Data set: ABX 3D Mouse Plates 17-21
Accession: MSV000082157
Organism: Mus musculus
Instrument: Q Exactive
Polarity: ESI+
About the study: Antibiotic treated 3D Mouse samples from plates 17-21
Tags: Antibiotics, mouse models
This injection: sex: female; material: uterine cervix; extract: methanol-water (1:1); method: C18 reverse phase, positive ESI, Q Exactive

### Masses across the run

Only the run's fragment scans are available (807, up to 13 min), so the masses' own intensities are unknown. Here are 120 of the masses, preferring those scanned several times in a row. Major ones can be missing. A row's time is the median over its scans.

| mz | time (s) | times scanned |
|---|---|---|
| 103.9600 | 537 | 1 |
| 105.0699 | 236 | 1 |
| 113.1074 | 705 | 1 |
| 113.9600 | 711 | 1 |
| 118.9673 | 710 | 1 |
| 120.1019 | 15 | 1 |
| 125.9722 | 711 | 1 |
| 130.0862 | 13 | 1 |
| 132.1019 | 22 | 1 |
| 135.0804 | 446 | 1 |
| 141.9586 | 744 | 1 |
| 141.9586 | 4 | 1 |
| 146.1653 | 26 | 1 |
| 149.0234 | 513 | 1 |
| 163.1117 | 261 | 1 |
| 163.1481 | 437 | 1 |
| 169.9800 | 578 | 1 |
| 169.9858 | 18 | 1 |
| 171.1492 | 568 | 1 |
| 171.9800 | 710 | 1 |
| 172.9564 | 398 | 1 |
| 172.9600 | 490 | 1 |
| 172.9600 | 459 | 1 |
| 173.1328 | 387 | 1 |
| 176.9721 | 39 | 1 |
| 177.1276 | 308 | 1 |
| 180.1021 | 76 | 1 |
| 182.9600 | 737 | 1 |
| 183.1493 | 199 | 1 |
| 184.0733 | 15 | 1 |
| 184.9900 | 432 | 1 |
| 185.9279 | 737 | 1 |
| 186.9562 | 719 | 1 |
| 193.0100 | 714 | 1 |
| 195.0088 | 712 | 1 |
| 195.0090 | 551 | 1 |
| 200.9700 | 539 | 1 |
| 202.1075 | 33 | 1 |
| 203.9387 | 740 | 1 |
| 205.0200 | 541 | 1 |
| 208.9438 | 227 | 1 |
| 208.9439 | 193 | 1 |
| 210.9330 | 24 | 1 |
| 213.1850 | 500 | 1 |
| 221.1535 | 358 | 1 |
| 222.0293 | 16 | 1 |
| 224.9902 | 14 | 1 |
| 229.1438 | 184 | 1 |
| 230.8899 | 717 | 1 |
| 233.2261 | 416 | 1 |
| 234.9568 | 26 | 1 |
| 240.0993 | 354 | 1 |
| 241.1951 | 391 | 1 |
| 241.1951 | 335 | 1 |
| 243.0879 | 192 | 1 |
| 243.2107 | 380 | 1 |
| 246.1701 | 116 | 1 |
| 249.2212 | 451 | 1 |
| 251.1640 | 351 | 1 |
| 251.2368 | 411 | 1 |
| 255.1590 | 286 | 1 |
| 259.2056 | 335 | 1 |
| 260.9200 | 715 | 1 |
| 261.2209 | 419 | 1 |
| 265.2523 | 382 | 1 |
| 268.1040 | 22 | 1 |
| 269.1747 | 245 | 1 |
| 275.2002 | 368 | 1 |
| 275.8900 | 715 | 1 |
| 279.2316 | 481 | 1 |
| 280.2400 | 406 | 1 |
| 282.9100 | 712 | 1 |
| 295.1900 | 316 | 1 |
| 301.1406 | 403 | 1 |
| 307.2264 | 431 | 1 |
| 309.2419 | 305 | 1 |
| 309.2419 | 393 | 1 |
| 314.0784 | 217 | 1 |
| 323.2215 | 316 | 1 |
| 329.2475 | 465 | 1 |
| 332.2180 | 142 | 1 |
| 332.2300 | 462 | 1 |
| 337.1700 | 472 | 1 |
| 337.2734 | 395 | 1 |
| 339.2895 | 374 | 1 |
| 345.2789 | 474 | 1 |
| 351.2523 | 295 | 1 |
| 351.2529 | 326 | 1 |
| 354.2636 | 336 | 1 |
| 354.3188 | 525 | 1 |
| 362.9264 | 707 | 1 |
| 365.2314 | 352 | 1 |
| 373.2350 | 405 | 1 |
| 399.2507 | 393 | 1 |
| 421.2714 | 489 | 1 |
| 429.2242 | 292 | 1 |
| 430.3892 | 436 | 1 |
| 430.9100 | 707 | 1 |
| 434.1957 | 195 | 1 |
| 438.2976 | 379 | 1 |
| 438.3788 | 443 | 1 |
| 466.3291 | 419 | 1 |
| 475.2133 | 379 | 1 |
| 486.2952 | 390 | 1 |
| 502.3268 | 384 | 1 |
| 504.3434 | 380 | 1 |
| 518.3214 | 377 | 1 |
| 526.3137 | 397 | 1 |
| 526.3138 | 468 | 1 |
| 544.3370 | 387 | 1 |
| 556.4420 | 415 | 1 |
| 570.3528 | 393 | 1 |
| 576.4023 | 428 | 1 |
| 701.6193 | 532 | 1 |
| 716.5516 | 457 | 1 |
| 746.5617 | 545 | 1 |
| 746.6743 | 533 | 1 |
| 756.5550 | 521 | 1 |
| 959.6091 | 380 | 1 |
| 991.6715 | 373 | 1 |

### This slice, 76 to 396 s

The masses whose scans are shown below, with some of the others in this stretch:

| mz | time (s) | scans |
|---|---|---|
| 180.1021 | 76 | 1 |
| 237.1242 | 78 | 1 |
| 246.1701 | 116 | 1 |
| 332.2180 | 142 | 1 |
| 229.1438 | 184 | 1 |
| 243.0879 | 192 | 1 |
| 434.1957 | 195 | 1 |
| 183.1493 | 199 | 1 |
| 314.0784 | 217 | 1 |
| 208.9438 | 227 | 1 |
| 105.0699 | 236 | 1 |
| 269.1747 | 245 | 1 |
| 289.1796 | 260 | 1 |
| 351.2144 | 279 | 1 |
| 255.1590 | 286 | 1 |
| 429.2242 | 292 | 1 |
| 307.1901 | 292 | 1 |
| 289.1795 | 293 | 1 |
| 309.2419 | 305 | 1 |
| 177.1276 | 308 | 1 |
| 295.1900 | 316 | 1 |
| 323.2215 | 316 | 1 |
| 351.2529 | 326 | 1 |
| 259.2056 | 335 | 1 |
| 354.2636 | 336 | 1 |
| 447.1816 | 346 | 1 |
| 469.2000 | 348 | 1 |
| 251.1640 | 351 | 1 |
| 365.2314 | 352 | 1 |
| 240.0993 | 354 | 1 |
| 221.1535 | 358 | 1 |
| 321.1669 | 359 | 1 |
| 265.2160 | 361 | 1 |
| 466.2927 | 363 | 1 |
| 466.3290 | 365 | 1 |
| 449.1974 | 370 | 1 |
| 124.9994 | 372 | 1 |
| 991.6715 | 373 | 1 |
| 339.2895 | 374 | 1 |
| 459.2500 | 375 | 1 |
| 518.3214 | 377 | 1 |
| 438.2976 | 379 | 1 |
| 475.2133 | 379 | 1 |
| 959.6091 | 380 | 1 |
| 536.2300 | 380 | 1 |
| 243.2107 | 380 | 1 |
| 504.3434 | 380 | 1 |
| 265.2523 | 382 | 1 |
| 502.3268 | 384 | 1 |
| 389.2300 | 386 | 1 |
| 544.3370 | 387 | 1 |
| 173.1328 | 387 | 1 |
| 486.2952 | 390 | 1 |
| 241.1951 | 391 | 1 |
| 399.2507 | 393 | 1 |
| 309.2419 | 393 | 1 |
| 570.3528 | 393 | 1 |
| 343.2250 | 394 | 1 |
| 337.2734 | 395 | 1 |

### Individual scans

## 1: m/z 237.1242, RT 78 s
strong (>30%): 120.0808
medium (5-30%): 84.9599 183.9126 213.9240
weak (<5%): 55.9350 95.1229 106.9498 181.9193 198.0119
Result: Likely formula C12H16N2O3 ([M+H]+, ion C12H17N2O3+). A better scan would help confirm this.
Peak assignments:
m/z 120.0808 C8H10N+

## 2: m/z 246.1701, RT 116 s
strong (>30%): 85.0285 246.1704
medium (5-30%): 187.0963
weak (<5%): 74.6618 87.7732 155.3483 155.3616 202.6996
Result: Composition C12H24NO4+; not identified further.
Peak assignments:
m/z 246.1704 precursor
m/z 187.0963 C9H15O4+ (loss of C3H9N)
m/z 85.0285 C4H5O2+

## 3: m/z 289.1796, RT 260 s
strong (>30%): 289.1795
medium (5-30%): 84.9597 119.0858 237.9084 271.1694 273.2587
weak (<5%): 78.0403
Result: Composition C18H25O3+; not identified further. A better scan would help confirm this.

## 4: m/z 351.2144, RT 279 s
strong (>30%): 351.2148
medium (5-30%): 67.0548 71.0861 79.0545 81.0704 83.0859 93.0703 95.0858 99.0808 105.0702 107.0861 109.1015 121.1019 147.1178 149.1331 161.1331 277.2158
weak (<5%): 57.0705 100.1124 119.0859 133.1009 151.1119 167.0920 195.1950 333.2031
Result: Tentative composition C18H32NaO5+.
Peak assignments:
m/z 351.2148 precursor
m/z 333.2031 C18H30NaO4+ (loss of H2O)
m/z 277.2158 C18H29O2+
m/z 167.0920 C6H15O5+
m/z 161.1331 C12H17+
m/z 151.1119 C10H15O+
m/z 149.1331 C11H17+
m/z 147.1178 C11H15+
m/z 133.1009 C10H13+
m/z 121.1019 C9H13+
m/z 119.0859 C9H11+
m/z 109.1015 C8H13+
m/z 107.0861 C8H11+
m/z 105.0702 C8H9+
m/z 99.0808 C6H11O+
m/z 95.0858 C7H11+
m/z 93.0703 C7H9+
m/z 83.0859 C6H11+
m/z 81.0704 C6H9+
m/z 79.0545 C6H7+
m/z 71.0861 C5H11+
m/z 67.0548 C5H7+
m/z 57.0705 C4H9+

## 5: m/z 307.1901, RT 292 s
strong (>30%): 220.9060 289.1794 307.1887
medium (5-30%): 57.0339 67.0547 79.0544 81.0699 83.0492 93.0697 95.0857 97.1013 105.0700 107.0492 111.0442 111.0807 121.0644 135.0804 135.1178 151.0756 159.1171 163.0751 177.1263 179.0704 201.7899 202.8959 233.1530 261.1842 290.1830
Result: Tentative composition C18H27O4+.
Peak assignments:
m/z 307.1887 precursor
m/z 289.1794 C18H25O3+ (loss of H2O)
m/z 261.1842 C17H25O2+ (loss of CH2O2)
m/z 233.1530 C15H21O2+ (loss of C3H6O2)
m/z 179.0704 C10H11O3+
m/z 163.0751 C10H11O2+
m/z 159.1171 C12H15+
m/z 151.0756 C9H11O2+
m/z 135.1178 C10H15+
m/z 135.0804 C9H11O+
m/z 121.0644 C8H9O+
m/z 111.0807 C7H11O+
m/z 111.0442 C6H7O2+
m/z 107.0492 C7H7O+
m/z 105.0700 C8H9+
m/z 97.1013 C7H13+
m/z 95.0857 C7H11+
m/z 93.0697 C7H9+
m/z 83.0492 C5H7O+
m/z 81.0699 C6H9+
m/z 79.0544 C6H7+
m/z 67.0547 C5H7+
m/z 57.0339 C3H5O+

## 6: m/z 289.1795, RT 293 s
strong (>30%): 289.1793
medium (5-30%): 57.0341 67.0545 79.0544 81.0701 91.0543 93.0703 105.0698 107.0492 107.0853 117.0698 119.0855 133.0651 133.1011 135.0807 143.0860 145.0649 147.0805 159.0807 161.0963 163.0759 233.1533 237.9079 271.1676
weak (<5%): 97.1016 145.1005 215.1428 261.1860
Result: Composition C18H25O3+; not identified further.
Peak assignments:
m/z 289.1793 precursor
m/z 261.1860 C17H25O2+ (loss of CO)
m/z 233.1533 C15H21O2+ (loss of C3H4O)
m/z 215.1428 C15H19O+ (loss of C3H6O2)
m/z 163.0759 C10H11O2+
m/z 161.0963 C11H13O+
m/z 159.0807 C11H11O+
m/z 147.0805 C10H11O+
m/z 145.1005 C11H13+
m/z 145.0649 C10H9O+
m/z 143.0860 C11H11+
m/z 135.0807 C9H11O+
m/z 133.1011 C10H13+
m/z 133.0651 C9H9O+
m/z 119.0855 C9H11+
m/z 117.0698 C9H9+
m/z 107.0853 C8H11+
m/z 107.0492 C7H7O+
m/z 105.0698 C8H9+
m/z 97.1016 C7H13+
m/z 93.0703 C7H9+
m/z 91.0543 C7H7+
m/z 81.0701 C6H9+
m/z 79.0544 C6H7+
m/z 67.0545 C5H7+
m/z 57.0341 C3H5O+

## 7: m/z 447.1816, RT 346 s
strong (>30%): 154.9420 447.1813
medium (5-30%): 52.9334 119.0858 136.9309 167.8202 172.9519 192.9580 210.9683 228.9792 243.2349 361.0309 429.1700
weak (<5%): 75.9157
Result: Neutral losses: H2O to 429.1700. Fragments with one fitting formula: 119.0858 C9H11+.

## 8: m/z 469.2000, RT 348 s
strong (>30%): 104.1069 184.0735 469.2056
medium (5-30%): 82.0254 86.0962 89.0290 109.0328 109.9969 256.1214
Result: Fragments with one fitting formula: 104.1069 C5H14NO+, 86.0962 C5H12N+.

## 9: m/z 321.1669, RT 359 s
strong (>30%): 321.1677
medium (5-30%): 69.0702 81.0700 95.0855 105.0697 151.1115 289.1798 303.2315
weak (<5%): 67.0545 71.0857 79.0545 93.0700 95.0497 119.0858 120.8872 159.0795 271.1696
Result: Tentative composition C16H26NaO5+. A better scan would help confirm this.
Peak assignments:
m/z 321.1677 precursor
m/z 159.0795 C11H11O+
m/z 151.1115 C10H15O+
m/z 119.0858 C9H11+
m/z 105.0697 C8H9+
m/z 95.0855 C7H11+
m/z 95.0497 C6H7O+
m/z 93.0700 C7H9+
m/z 81.0700 C6H9+
m/z 79.0545 C6H7+
m/z 71.0857 C5H11+
m/z 69.0702 C5H9+
m/z 67.0545 C5H7+

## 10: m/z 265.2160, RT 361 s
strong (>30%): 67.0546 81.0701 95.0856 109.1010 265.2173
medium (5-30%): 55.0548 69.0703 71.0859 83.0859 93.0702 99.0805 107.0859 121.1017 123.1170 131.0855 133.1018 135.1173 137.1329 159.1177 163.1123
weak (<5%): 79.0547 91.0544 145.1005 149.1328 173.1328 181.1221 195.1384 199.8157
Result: Composition C17H29O2+; not identified further.
Peak assignments:
m/z 265.2173 precursor
m/z 181.1221 C11H17O2+ (loss of C6H12)
m/z 163.1123 C11H15O+
m/z 145.1005 C11H13+
m/z 137.1329 C10H17+
m/z 135.1173 C10H15+
m/z 133.1018 C10H13+
m/z 131.0855 C10H11+
m/z 123.1170 C9H15+
m/z 121.1017 C9H13+
m/z 109.1010 C8H13+
m/z 107.0859 C8H11+
m/z 99.0805 C6H11O+
m/z 95.0856 C7H11+
m/z 93.0702 C7H9+
m/z 91.0544 C7H7+
m/z 83.0859 C6H11+
m/z 81.0701 C6H9+
m/z 79.0547 C6H7+
m/z 71.0859 C5H11+
m/z 69.0703 C5H9+
m/z 67.0546 C5H7+
m/z 55.0548 C4H7+

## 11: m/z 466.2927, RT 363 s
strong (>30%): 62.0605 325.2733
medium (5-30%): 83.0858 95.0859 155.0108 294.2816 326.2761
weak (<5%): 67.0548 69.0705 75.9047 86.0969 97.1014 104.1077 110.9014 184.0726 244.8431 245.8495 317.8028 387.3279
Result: Fragments are those of a lysophosphatidylethanolamine. Mass fits LPE 17:1, C22H44NO7P, as [M+H]+.
Peak assignments:
m/z 325.2733 C20H37O3+
m/z 155.0108 C3H8O5P+
m/z 97.1014 C7H13+
m/z 95.0859 C7H11+
m/z 83.0858 C6H11+
m/z 69.0705 C5H9+
m/z 67.0548 C5H7+
m/z 62.0605 C2H8NO+

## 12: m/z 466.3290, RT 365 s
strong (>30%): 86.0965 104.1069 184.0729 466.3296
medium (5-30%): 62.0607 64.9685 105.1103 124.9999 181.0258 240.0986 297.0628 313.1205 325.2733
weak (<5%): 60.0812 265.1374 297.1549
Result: [M+H]+ of LPC O-15:1, C23H48NO6P.
Peak assignments:
m/z 466.3296 precursor
m/z 325.2733 C20H37O3+
m/z 240.0986 C8H19NO5P+
m/z 184.0729 C5H15NO4P+
m/z 181.0258 C5H10O5P+
m/z 124.9999 C2H6O4P+
m/z 104.1069 C5H14NO+
m/z 86.0965 C5H12N+
m/z 62.0607 C2H8NO+
m/z 60.0812 C3H10N+

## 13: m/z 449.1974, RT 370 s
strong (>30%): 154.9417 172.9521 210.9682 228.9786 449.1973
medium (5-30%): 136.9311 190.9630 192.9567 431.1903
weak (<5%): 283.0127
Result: Tentative formulas, best first: C22H34NaO6S+, score 0.11.

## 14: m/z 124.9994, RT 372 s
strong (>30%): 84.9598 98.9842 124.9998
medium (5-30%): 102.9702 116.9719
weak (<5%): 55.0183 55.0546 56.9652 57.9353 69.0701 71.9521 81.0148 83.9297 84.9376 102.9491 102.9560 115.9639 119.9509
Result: Likely inorganic or metal-containing ion.

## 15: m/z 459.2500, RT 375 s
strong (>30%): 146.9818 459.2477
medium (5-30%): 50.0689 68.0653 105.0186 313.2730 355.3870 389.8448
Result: Tentative composition C21H41NaO7P+. A better scan would help confirm this.
Ranked candidates for C21H41O7P [M+Na]+:
0.16 C=COP(=O)(O)OCC(O)COC(=O)CCCCCCCCCCCCCCC
0.06 CCCCCCCCCCCCCCCC(=O)OCC(O)COP1(=O)OCCO1 (in silico)
0.78 other
Peak assignments:
m/z 459.2477 precursor
m/z 313.2730 C19H37O3+
m/z 146.9818 C2H5NaO4P+
m/z 105.0186 C3H5O4+

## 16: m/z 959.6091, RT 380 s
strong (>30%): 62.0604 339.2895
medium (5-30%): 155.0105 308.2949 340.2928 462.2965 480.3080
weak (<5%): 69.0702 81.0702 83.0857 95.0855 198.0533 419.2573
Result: Composition C46H93N2O14P2+; not identified further.
Peak assignments:
m/z 480.3080 C23H47NO7P+
m/z 462.2965 C23H45NO6P+
m/z 339.2895 C21H39O3+
m/z 308.2949 C20H38NO+
m/z 155.0105 C3H8O5P+
m/z 62.0604 C2H8NO+

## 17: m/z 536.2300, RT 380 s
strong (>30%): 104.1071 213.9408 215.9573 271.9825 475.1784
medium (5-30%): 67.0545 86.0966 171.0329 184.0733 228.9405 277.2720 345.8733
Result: Fragments with one fitting formula: 104.1071 C5H14NO+, 86.0966 C5H12N+, 67.0545 C5H7+.

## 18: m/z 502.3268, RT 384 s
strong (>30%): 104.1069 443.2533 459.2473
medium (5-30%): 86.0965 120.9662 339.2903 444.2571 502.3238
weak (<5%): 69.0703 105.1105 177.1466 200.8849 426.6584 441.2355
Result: Likely formula C24H50NO6P ([M+Na]+, ion C24H50NNaO6P+). Likely class: Glycerophospholipids.
Peak assignments:
m/z 502.3238 precursor
m/z 443.2533 C21H41NaO6P+ (loss of C3H9N)
m/z 339.2903 C21H39O3+
m/z 104.1069 C5H14NO+
m/z 86.0965 C5H12N+

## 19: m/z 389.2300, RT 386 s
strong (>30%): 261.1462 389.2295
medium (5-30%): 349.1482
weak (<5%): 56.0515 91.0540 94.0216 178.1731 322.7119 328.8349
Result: Composition C21H34NaO5+; not identified further.
Ranked candidates for C21H34O5 [M+Na]+:
0.11 CCCCC(C=C1CC(CO)(COC(=O)C2CCCCC2)OC1=O)CC
0.03 COCOC1CC(C)C(C)(CCC=O)C2=C1C(C=C(C)CCCO)OC2
0.86 other
Peak assignments:
m/z 389.2295 precursor
m/z 261.1462 C14H22NaO3+
m/z 91.0540 C7H7+

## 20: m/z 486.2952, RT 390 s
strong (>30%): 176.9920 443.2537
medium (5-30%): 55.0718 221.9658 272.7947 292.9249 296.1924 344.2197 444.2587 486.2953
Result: Likely the lipid LPE O-18:2 (C23H46NO6P, [M+Na]+).
Peak assignments:
m/z 486.2953 precursor
m/z 443.2537 C21H41NaO6P+ (loss of C2H5N)
m/z 344.2197 C14H35NO6P+
m/z 176.9920 C3H7NaO5P+

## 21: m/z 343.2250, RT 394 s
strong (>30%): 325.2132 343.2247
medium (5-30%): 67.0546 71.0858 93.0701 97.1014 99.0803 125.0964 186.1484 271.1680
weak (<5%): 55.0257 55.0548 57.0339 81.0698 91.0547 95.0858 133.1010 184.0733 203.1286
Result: Tentative composition C20H32NaO3+. A better scan would help confirm this.
Ranked candidates for C20H32O3 [M+Na]+:
0.16 C=CC(C)(O)CCC1C(=C)CCC2C(C)(C(=O)O)CCCC12C
0.84 other
Peak assignments:
m/z 343.2247 precursor
m/z 325.2132 C20H30NaO2+ (loss of H2O)
m/z 271.1680 C16H24NaO2+ (loss of C4H8O)
m/z 133.1010 C10H13+
m/z 125.0964 C8H13O+
m/z 99.0803 C6H11O+
m/z 97.1014 C7H13+
m/z 95.0858 C7H11+
m/z 93.0701 C7H9+
m/z 91.0547 C7H7+
m/z 81.0698 C6H9+
m/z 71.0858 C5H11+
m/z 67.0546 C5H7+
m/z 57.0339 C3H5O+
m/z 55.0548 C4H7+

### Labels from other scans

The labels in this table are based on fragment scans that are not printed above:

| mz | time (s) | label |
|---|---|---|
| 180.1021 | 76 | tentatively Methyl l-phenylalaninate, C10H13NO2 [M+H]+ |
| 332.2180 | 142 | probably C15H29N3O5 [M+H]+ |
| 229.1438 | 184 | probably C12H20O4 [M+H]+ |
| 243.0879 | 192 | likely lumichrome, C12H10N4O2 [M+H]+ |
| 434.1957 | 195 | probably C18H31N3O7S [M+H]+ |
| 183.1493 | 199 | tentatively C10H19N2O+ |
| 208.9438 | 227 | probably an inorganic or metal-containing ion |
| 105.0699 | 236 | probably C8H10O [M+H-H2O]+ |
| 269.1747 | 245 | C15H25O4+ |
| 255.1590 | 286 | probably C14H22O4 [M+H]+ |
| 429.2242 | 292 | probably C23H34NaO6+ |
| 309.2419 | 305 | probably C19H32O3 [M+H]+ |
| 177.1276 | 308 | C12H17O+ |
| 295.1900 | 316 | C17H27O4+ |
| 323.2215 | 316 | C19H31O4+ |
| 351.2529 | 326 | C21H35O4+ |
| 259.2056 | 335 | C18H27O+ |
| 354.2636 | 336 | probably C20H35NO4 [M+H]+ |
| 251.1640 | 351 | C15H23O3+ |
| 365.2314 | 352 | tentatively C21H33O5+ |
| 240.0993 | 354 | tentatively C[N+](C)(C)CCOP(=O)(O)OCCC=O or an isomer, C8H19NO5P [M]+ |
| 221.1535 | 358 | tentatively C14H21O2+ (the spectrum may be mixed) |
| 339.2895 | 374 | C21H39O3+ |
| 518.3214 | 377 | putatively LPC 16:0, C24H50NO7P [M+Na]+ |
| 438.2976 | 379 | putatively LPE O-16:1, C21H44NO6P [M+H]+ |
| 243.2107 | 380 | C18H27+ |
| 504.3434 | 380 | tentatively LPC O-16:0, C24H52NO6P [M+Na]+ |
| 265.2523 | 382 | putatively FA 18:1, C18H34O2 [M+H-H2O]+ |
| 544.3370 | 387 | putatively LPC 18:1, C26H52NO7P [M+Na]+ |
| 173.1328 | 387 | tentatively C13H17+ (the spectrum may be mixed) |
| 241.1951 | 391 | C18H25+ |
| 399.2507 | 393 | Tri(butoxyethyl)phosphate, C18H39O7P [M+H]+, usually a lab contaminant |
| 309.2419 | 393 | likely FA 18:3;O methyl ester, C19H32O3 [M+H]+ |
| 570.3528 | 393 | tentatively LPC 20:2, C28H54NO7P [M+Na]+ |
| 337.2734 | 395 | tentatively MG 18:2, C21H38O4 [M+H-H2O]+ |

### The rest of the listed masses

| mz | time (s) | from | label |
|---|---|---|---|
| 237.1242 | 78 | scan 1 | probably C12H16N2O3 [M+H]+ |
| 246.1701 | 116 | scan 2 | C12H24NO4+ |
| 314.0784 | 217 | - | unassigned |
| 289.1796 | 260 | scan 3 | probably C18H25O3+ |
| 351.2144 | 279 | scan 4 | tentatively C18H32NaO5+ |
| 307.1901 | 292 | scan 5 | tentatively C18H27O4+ |
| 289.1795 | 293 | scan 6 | C18H25O3+ |
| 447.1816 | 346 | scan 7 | unassigned |
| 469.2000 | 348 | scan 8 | unassigned |
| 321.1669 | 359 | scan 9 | tentatively C16H26NaO5+ |
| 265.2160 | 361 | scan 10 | C17H29O2+ |
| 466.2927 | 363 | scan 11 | LPE 17:1, C22H44NO7P [M+H]+ |
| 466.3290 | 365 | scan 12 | LPC O-15:1, C23H48NO6P [M+H]+ |
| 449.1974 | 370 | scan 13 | unassigned |
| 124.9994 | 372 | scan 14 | probably an inorganic or metal-containing ion |
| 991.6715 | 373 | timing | probably [2M+H]+ of the molecule that gives 518.3214 (putatively LPC 16:0) |
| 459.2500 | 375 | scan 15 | tentatively C21H41NaO7P+ |
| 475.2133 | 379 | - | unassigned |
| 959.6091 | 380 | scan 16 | C46H93N2O14P2+ |
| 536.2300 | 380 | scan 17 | unassigned |
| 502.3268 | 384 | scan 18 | probably C24H50NO6P [M+Na]+ |
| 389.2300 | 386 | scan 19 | C21H34NaO5+ |
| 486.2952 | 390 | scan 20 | likely LPE O-18:2, C23H46NO6P [M+Na]+ |
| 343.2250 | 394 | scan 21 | tentatively C20H32NaO3+ |

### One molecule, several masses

- At 377 s, 2 masses probably come from one molecule, putatively LPC 16:0 (C24H50NO7P): 518.3214 [M+Na]+ and 991.6715 [2M+H]+.